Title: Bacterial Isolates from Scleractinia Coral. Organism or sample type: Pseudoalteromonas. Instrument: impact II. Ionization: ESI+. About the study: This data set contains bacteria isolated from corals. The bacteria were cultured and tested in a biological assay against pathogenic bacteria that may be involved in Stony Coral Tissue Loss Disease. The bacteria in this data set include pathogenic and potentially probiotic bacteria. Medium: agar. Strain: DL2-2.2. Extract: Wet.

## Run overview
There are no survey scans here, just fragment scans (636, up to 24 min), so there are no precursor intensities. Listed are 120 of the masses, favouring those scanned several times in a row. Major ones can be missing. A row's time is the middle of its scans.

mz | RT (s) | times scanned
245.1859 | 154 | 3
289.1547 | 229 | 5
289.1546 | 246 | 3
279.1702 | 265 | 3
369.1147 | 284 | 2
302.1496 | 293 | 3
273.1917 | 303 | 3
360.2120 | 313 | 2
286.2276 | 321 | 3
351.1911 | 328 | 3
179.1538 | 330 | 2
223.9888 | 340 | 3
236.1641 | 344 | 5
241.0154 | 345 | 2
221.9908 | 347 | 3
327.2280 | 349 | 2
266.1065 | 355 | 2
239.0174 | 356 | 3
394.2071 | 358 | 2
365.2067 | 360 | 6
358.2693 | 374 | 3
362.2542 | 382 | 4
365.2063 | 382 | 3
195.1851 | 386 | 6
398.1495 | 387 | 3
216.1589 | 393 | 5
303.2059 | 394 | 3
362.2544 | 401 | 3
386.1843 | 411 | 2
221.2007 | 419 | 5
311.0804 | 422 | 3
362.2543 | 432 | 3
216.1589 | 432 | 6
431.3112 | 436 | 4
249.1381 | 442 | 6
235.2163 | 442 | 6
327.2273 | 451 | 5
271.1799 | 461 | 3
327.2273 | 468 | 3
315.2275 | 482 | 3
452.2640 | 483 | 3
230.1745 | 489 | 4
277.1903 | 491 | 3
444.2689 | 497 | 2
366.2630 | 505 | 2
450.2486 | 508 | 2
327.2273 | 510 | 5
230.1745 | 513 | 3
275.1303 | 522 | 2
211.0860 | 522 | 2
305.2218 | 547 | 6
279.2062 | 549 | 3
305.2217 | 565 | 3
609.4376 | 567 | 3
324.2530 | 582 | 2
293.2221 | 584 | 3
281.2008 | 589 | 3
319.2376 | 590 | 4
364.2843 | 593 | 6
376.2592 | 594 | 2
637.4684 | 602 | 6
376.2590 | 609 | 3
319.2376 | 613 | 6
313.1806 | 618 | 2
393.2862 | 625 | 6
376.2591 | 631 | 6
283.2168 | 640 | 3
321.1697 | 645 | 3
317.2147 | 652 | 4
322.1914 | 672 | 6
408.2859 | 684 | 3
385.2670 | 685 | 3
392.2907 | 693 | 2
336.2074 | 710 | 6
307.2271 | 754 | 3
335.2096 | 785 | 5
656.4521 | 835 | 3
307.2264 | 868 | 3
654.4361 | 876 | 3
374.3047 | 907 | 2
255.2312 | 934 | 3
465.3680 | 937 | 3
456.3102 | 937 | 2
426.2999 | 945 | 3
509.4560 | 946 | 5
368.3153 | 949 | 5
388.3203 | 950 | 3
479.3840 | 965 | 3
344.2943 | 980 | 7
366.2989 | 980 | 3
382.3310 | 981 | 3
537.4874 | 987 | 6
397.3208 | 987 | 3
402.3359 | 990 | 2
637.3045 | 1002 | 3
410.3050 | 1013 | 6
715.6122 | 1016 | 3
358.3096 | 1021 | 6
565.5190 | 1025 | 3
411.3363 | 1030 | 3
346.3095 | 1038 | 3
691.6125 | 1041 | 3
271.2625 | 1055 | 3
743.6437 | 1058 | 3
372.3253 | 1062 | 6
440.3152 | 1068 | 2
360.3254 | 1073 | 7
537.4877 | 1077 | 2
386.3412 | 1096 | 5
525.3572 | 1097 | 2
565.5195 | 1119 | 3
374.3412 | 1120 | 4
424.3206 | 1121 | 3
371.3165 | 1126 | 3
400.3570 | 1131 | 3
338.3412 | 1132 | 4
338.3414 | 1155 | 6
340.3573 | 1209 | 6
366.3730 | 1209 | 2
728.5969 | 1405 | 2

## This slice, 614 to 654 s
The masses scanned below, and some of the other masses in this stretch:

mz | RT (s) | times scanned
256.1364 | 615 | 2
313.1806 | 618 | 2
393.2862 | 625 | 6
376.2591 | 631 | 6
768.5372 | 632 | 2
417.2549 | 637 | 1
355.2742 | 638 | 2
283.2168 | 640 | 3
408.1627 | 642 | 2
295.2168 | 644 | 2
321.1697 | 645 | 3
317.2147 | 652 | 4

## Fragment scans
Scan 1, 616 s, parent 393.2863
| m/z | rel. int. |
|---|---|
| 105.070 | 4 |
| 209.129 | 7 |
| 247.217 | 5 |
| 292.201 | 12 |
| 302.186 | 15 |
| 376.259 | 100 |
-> [M+NH4]+ of C21H33N3O3; best candidate, uncertain: CC(C)(C)C(=O)Nc1cc(NC(=O)C(C)(C)C)cc(NC(=O)C(C)(C)C)c1. Estimated probability 0.64. Likely class: Benzene and substituted derivatives.
Annotated peaks:
- 209.129 C11H17N2O2+
- 247.217 C16H27N2+
- 292.201 C16H26N3O2+
- 376.259 C21H34N3O3+ (NH3 lost)
Structure candidates for C21H33N3O3 [M+NH4]+, most likely first:
- 0.64 CC(C)(C)C(=O)Nc1cc(NC(=O)C(C)(C)C)cc(NC(=O)C(C)(C)C)c1
- 0.05 N-[3,5-bis(2-methylbutanoylamino)phenyl]-2-methylbutanamide, CCC(C)C(=O)Nc1cc(NC(=O)C(C)CC)cc(NC(=O)C(C)CC)c1
- 0.31 none of these

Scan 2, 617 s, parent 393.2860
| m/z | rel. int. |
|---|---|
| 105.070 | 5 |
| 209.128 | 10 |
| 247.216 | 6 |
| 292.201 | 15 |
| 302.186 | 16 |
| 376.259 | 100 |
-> [M+NH4]+ of C21H33N3O3; best candidate, uncertain: CC(C)(C)C(=O)Nc1cc(NC(=O)C(C)(C)C)cc(NC(=O)C(C)(C)C)c1. Estimated probability 0.64. Likely class: Benzene and substituted derivatives.
Annotated peaks:
- 105.070 C8H9+
- 209.128 C11H17N2O2+
- 247.216 C16H27N2+
- 292.201 C16H26N3O2+
- 376.259 C21H34N3O3+ (NH3 lost)
Structure candidates for C21H33N3O3 [M+NH4]+, most likely first:
- 0.64 CC(C)(C)C(=O)Nc1cc(NC(=O)C(C)(C)C)cc(NC(=O)C(C)(C)C)c1
- 0.05 N-[3,5-bis(2-methylbutanoylamino)phenyl]-2-methylbutanamide, CCC(C)C(=O)Nc1cc(NC(=O)C(C)CC)cc(NC(=O)C(C)CC)c1
- 0.31 none of these

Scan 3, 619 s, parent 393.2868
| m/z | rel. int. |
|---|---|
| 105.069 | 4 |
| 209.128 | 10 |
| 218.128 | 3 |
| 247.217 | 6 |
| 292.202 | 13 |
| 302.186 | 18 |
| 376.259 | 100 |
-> [M+NH4]+ of C21H33N3O3; best candidate, uncertain: CC(C)(C)C(=O)Nc1cc(NC(=O)C(C)(C)C)cc(NC(=O)C(C)(C)C)c1. Estimated probability 0.64. Likely class: Benzene and substituted derivatives.
Annotated peaks:
- 209.128 C11H17N2O2+
- 247.217 C16H27N2+
- 292.202 C16H26N3O2+
- 302.186 C19H26O3+•
- 376.259 C21H34N3O3+ (NH3 lost)
Structure candidates for C21H33N3O3 [M+NH4]+, most likely first:
- 0.64 CC(C)(C)C(=O)Nc1cc(NC(=O)C(C)(C)C)cc(NC(=O)C(C)(C)C)c1
- 0.05 N-[3,5-bis(2-methylbutanoylamino)phenyl]-2-methylbutanamide, CCC(C)C(=O)Nc1cc(NC(=O)C(C)CC)cc(NC(=O)C(C)CC)c1
- 0.31 none of these

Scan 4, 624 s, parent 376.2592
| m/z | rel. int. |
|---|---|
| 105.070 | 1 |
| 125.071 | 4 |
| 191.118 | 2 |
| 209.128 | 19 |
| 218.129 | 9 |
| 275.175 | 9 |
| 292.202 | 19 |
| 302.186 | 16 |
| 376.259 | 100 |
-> [M+H]+ of C21H33N3O3; best candidate, uncertain: CC(C)(C)C(=O)Nc1cc(NC(=O)C(C)(C)C)cc(NC(=O)C(C)(C)C)c1. Estimated probability 0.69. Likely class: Benzene and substituted derivatives.
Annotated peaks:
- 105.070 C8H9+
- 125.071 C6H9N2O+
- 191.118 C11H15N2O+
- 209.128 C11H17N2O2+
- 218.129 C12H16N3O+
- 275.175 C16H23N2O2+
- 292.202 C16H26N3O2+ (C5H8O lost)
- 302.186 C17H24N3O2+ (C4H10O lost)
- 376.259 C21H34N3O3+ precursor
Structure candidates for C21H33N3O3 [M+H]+, most likely first:
- 0.69 CC(C)(C)C(=O)Nc1cc(NC(=O)C(C)(C)C)cc(NC(=O)C(C)(C)C)c1
- 0.31 none of these

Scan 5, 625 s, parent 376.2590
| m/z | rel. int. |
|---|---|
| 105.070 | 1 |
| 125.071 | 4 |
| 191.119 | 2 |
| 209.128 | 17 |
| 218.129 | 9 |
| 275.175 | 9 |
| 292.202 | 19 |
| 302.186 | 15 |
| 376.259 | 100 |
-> [M+H]+ of C21H33N3O3; best candidate, uncertain: CC(C)(C)C(=O)Nc1cc(NC(=O)C(C)(C)C)cc(NC(=O)C(C)(C)C)c1. Estimated probability 0.69. Likely class: Benzene and substituted derivatives.
Annotated peaks:
- 105.070 C8H9+
- 125.071 C6H9N2O+
- 191.119 C11H15N2O+
- 209.128 C11H17N2O2+
- 218.129 C12H16N3O+
- 275.175 C16H23N2O2+
- 292.202 C16H26N3O2+ (C5H8O lost)
- 302.186 C17H24N3O2+ (C4H10O lost)
- 376.259 C21H34N3O3+ precursor
Structure candidates for C21H33N3O3 [M+H]+, most likely first:
- 0.69 CC(C)(C)C(=O)Nc1cc(NC(=O)C(C)(C)C)cc(NC(=O)C(C)(C)C)c1
- 0.31 none of these

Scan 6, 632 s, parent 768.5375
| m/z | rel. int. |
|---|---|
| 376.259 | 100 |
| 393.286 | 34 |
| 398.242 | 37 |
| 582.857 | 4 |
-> Appears at about the same time as scan 4, and the two masses fit one molecule, C21H33N3O3, as [M+H]+ there and [2M+NH4]+ here. [2M+NH4]+ of C21H33N3O3; best candidate, uncertain: CC(C)(C)C(=O)Nc1cc(NC(=O)C(C)(C)C)cc(NC(=O)C(C)(C)C)c1. Estimated probability 0.63. Likely class: Benzene and substituted derivatives. This ion alone may not settle the call.
Annotated peaks:
- 376.259 C21H34N3O3+
- 393.286 C21H37N4O3+

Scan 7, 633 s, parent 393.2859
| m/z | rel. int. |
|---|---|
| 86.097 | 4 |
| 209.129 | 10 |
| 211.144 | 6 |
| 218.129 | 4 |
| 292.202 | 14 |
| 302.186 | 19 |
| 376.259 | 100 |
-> The ion is C21H37N4O3+. Estimated probability 0.97. Likely class: Benzene and substituted derivatives.
Annotated peaks:
- 209.129 C11H17N2O2+
- 211.144 C11H19N2O2+
- 292.202 C16H26N3O2+
- 302.186 C19H26O3+•
- 376.259 C21H34N3O3+ (NH3 lost)

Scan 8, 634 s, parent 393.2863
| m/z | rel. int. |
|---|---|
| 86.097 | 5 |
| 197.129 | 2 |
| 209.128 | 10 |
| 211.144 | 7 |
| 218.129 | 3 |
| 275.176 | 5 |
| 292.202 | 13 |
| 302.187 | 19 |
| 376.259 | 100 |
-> [M+NH4]+ of C21H33N3O3; best candidate, uncertain: CC(C)(C)C(=O)Nc1cc(NC(=O)C(C)(C)C)cc(NC(=O)C(C)(C)C)c1. Estimated probability 0.64. Likely class: Benzene and substituted derivatives.
Annotated peaks:
- 86.097 C5H12N+
- 209.128 C11H17N2O2+
- 211.144 C11H19N2O2+
- 275.176 C16H23N2O2+
- 292.202 C16H26N3O2+
- 302.187 C19H26O3+•
- 376.259 C21H34N3O3+ (NH3 lost)
Structure candidates for C21H33N3O3 [M+NH4]+, most likely first:
- 0.64 CC(C)(C)C(=O)Nc1cc(NC(=O)C(C)(C)C)cc(NC(=O)C(C)(C)C)c1
- 0.05 N-[3,5-bis(2-methylbutanoylamino)phenyl]-2-methylbutanamide, CCC(C)C(=O)Nc1cc(NC(=O)C(C)CC)cc(NC(=O)C(C)CC)c1
- 0.31 none of these

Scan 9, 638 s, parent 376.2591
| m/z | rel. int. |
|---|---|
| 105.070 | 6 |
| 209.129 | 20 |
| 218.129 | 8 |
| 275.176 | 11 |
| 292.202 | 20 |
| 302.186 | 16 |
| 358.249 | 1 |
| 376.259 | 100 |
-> [M+H]+ of C21H33N3O3; best candidate, uncertain: CC(C)(C)C(=O)Nc1cc(NC(=O)C(C)(C)C)cc(NC(=O)C(C)(C)C)c1. Estimated probability 0.67. Likely class: Benzene and substituted derivatives.
Annotated peaks:
- 105.070 C8H9+
- 209.129 C11H17N2O2+
- 218.129 C12H16N3O+
- 275.176 C16H23N2O2+
- 292.202 C16H26N3O2+ (C5H8O lost)
- 302.186 C17H24N3O2+ (C4H10O lost)
- 358.249 C21H32N3O2+ (H2O lost)
- 376.259 C21H34N3O3+ precursor
Structure candidates for C21H33N3O3 [M+H]+, most likely first:
- 0.67 CC(C)(C)C(=O)Nc1cc(NC(=O)C(C)(C)C)cc(NC(=O)C(C)(C)C)c1
- 0.33 none of these

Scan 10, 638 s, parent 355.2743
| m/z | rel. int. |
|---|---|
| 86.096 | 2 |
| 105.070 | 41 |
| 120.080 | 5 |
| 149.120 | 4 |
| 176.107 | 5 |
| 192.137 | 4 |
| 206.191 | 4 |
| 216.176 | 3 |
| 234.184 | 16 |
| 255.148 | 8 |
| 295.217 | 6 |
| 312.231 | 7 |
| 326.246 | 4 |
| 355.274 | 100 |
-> C23H35N2O+; most likely C23H34N2O as [M+H]+. No structure assigned. Estimated probability 0.83.
Annotated peaks:
- 86.096 C5H12N+
- 105.070 C8H9+
- 120.080 C8H10N+
- 176.107 C11H14NO+
- 192.137 C12H18NO+
- 234.184 C15H24NO+
- 255.148 C16H19N2O+
- 295.217 C20H27N2+ (C3H8O lost)
- 312.231 C21H30NO+ (C2H5N lost)
- 326.246 C22H32NO+ (CH3N lost)
- 355.274 C23H35N2O+ precursor

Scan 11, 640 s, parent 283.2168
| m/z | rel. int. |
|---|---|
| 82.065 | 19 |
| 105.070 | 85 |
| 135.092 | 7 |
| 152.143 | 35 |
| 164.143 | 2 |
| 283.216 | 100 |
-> Ranked ion formulas (unconfirmed): C19H27N2+, score 0.88. Top candidate: [M+H]+ of C19H26N2. Under C19H27N2+: fragments: 152.143 C10H18N+, 135.092 C8H11N2+, 105.070 C8H9+, 82.065 C5H8N+.

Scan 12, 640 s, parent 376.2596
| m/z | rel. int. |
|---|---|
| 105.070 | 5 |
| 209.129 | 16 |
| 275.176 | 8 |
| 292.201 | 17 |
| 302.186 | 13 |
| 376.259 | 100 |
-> [M+H]+ of C21H33N3O3; best candidate, uncertain: CC(C)(C)C(=O)Nc1cc(NC(=O)C(C)(C)C)cc(NC(=O)C(C)(C)C)c1. A better scan would help confirm this. Estimated probability 0.62.
Annotated peaks:
- 105.070 C8H9+
- 209.129 C11H17N2O2+
- 292.201 C16H26N3O2+ (C5H8O lost)
- 302.186 C17H24N3O2+ (C4H10O lost)
- 376.259 C21H34N3O3+ precursor
Structure candidates for C21H33N3O3 [M+H]+, most likely first:
- 0.62 CC(C)(C)C(=O)Nc1cc(NC(=O)C(C)(C)C)cc(NC(=O)C(C)(C)C)c1
- 0.38 none of these

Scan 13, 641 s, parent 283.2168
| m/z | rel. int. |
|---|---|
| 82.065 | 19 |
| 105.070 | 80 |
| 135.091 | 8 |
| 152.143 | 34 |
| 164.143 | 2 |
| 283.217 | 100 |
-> C19H27N2+ fits the precursor's mass; [M+H]+ of C19H26N2. Structure not assigned.
Annotated peaks:
- 82.065 C5H8N+
- 105.070 C8H9+
- 135.091 C8H11N2+
- 152.143 C10H18N+
- 283.217 C19H27N2+ precursor

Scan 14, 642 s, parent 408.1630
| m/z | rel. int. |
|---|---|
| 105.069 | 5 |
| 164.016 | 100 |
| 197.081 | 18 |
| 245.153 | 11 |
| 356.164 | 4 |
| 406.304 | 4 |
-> Ranked ion formulas (unconfirmed): C18H27NNaO8+, score 0.09.

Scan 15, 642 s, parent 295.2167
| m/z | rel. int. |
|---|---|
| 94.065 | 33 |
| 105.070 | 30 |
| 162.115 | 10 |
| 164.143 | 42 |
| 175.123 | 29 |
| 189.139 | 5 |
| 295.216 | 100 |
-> The ion is C20H27N2+. Estimated probability 0.96.
Annotated peaks:
- 94.065 C6H8N+
- 105.070 C8H9+
- 162.115 C10H14N2+•
- 164.143 C11H18N+
- 175.123 C11H15N2+
- 189.139 C12H17N2+
- 295.216 C20H27N2+ precursor

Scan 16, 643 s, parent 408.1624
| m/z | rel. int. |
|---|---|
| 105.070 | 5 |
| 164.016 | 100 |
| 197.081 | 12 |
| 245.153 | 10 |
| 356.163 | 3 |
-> Ranked ion formulas (unconfirmed): C18H27NNaO8+, score 0.53. Top candidate: [M+Na]+ of C18H27NO8. Under C18H27NNaO8+: fragment formulas: 245.153 C16H21O2+, 197.081 C10H13O4+, 164.016 C2H7NNaO6+, 105.070 C8H9+.

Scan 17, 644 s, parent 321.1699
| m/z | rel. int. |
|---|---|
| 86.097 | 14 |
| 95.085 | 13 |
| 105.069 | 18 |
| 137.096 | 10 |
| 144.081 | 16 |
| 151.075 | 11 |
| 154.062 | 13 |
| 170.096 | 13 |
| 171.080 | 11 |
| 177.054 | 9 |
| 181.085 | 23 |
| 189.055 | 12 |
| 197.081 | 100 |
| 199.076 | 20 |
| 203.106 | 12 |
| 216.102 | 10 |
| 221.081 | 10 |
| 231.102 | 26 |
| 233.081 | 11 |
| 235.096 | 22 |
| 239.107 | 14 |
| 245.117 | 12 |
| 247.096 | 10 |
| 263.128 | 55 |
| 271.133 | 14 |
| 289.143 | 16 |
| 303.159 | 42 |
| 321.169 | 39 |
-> Losses from the precursor: H2O to 303.159. By mass alone: 170.096 C12H12N+, 144.081 C10H10N+, 137.096 C9H13O+, 105.069 C8H9+, 95.085 C7H11+, 86.097 C5H12N+.

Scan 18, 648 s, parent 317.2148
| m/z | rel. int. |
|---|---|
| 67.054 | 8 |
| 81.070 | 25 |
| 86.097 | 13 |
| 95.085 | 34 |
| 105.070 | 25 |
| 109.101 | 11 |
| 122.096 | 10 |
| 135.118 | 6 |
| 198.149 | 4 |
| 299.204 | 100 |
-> Losses from the precursor: H2O to 299.204. By mass alone: 109.101 C8H13+, 105.070 C8H9+, 95.085 C7H11+, 86.097 C5H12N+, 81.070 C6H9+, 67.054 C5H7+.

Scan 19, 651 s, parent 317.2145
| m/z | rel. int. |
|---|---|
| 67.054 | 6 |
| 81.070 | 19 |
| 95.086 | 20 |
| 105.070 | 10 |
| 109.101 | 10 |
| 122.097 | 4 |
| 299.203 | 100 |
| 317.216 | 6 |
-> Losses from the precursor: H2O to 299.203. By mass alone: 109.101 C8H13+, 105.070 C8H9+, 95.086 C7H11+, 81.070 C6H9+, 67.054 C5H7+. Ranked ion formulas (unconfirmed): C17H33O3S+, score 0.38.

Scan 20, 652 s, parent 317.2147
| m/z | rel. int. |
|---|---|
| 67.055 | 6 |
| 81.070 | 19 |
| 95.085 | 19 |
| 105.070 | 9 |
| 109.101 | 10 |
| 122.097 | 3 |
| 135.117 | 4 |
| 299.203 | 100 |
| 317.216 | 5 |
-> Losses from the precursor: H2O to 299.203. By mass alone: 109.101 C8H13+, 105.070 C8H9+, 95.085 C7H11+, 81.070 C6H9+, 67.055 C5H7+. Ranked ion formulas (unconfirmed): C17H33O3S+, score 0.28.

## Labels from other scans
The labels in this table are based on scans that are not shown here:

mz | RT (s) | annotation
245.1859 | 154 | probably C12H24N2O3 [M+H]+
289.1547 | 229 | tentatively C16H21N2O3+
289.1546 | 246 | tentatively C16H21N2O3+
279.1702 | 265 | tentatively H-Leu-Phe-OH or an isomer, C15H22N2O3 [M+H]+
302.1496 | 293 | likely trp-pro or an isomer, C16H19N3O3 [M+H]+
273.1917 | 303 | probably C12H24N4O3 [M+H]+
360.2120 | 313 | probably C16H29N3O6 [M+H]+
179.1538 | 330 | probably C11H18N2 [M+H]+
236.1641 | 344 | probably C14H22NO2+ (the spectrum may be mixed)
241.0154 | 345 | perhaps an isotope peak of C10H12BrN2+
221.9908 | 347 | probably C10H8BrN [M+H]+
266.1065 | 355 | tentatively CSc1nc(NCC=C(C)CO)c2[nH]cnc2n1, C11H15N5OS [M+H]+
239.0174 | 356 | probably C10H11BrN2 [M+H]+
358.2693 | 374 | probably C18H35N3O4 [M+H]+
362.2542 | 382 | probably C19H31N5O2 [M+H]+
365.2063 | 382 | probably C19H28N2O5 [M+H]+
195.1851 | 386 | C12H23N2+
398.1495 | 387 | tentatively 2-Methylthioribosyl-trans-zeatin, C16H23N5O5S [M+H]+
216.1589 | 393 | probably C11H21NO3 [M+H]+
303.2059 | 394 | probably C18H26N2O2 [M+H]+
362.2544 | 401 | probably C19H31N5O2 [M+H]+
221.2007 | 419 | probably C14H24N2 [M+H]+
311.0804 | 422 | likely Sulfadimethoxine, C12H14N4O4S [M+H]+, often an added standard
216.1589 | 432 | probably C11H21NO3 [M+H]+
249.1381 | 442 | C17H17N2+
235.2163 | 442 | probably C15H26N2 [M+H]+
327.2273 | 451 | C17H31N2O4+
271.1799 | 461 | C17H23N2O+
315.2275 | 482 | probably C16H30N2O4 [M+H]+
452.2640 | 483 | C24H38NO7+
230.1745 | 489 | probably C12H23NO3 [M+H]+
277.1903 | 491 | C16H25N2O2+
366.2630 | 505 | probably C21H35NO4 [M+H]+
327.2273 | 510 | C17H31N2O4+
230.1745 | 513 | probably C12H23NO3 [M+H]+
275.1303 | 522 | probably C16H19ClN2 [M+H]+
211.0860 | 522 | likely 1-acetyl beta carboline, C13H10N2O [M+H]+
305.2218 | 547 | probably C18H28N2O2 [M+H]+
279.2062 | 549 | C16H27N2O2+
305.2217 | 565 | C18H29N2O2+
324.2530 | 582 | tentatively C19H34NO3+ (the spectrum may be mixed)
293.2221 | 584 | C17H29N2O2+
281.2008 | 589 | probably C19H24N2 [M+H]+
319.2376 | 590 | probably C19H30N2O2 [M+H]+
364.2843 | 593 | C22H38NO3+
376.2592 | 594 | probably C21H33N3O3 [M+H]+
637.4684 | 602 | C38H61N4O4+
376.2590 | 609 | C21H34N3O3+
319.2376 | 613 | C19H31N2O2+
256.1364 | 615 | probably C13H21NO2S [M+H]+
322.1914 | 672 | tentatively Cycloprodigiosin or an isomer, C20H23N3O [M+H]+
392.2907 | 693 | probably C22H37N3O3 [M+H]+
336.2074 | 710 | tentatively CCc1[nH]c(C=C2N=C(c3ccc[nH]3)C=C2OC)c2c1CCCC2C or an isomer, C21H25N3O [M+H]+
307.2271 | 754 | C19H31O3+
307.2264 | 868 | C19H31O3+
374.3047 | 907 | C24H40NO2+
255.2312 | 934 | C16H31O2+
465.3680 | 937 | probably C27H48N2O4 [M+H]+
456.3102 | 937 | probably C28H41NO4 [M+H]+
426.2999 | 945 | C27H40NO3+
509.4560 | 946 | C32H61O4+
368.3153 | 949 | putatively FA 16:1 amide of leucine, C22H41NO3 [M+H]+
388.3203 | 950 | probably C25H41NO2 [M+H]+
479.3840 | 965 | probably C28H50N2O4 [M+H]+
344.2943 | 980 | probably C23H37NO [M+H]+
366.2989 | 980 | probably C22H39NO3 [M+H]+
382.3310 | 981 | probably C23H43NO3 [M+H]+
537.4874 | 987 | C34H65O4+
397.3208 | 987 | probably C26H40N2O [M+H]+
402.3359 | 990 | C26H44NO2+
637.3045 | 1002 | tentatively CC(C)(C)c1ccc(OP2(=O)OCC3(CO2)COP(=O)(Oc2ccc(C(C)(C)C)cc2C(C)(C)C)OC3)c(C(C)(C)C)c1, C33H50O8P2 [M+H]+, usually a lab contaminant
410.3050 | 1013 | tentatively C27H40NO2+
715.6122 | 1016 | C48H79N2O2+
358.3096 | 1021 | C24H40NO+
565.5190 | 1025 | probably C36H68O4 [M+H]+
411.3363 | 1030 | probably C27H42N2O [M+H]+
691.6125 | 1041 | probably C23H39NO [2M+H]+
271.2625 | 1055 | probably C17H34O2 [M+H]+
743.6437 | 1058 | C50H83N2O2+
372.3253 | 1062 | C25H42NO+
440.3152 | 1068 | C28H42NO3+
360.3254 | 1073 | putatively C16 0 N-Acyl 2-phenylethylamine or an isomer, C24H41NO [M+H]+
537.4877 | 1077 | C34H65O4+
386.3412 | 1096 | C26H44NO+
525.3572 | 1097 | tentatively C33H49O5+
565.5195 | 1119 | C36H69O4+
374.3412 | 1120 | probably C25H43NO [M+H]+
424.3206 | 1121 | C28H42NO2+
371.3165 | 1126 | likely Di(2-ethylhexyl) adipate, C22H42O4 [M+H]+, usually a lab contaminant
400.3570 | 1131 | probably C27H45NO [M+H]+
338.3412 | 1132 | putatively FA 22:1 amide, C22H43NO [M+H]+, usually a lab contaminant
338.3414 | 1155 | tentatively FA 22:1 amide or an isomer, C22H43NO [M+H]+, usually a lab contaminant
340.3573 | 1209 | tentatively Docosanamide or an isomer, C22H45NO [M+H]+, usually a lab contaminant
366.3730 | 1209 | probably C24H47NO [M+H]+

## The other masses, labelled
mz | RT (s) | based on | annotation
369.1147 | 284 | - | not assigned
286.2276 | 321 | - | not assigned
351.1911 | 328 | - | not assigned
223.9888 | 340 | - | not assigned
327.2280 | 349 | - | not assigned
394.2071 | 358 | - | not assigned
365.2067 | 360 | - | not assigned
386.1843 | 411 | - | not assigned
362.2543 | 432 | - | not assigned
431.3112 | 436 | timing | probably [2M+H]+ of the molecule that gives 216.1589 (C11H21NO3)
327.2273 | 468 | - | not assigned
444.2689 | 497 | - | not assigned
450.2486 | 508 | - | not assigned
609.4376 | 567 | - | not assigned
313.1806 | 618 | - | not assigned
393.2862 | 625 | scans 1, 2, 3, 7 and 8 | tentatively CC(C)(C)C(=O)Nc1cc(NC(=O)C(C)(C)C)cc(NC(=O)C(C)(C)C)c1, C21H33N3O3 [M+NH4]+, usually a lab contaminant
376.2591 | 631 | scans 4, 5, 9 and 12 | tentatively CC(C)(C)C(=O)Nc1cc(NC(=O)C(C)(C)C)cc(NC(=O)C(C)(C)C)c1, C21H33N3O3 [M+H]+, usually a lab contaminant
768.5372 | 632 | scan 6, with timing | probably [2M+NH4]+ of the molecule that gives 376.2591 (C21H33N3O3), usually a lab contaminant
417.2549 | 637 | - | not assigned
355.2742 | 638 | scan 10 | probably C23H34N2O [M+H]+
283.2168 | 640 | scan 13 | probably C19H26N2 [M+H]+
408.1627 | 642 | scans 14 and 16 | not assigned
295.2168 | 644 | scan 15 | C20H27N2+
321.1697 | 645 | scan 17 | not assigned
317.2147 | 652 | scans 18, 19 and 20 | not assigned
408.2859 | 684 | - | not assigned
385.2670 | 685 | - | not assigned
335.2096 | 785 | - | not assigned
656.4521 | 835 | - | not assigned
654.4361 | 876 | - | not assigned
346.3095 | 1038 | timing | probably [M+H]+ of the molecule that gives 691.6125 (C23H39NO)
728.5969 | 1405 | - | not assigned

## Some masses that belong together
- At 432 s, 2 masses probably come from one molecule, C11H21NO3: 216.1589 [M+H]+ and 431.3112 [2M+H]+.
- At 631 s, 2 masses probably come from one molecule, tentatively CC(C)(C)C(=O)Nc1cc(NC(=O)C(C)(C)C)cc(NC(=O)C(C)(C)C)c1 (C21H33N3O3), usually a lab contaminant: 376.2591 [M+H]+ and 768.5372 [2M+NH4]+.
- At 1041 s, 2 masses probably come from one molecule, C23H39NO: 691.6125 [2M+H]+ and 346.3095 [M+H]+.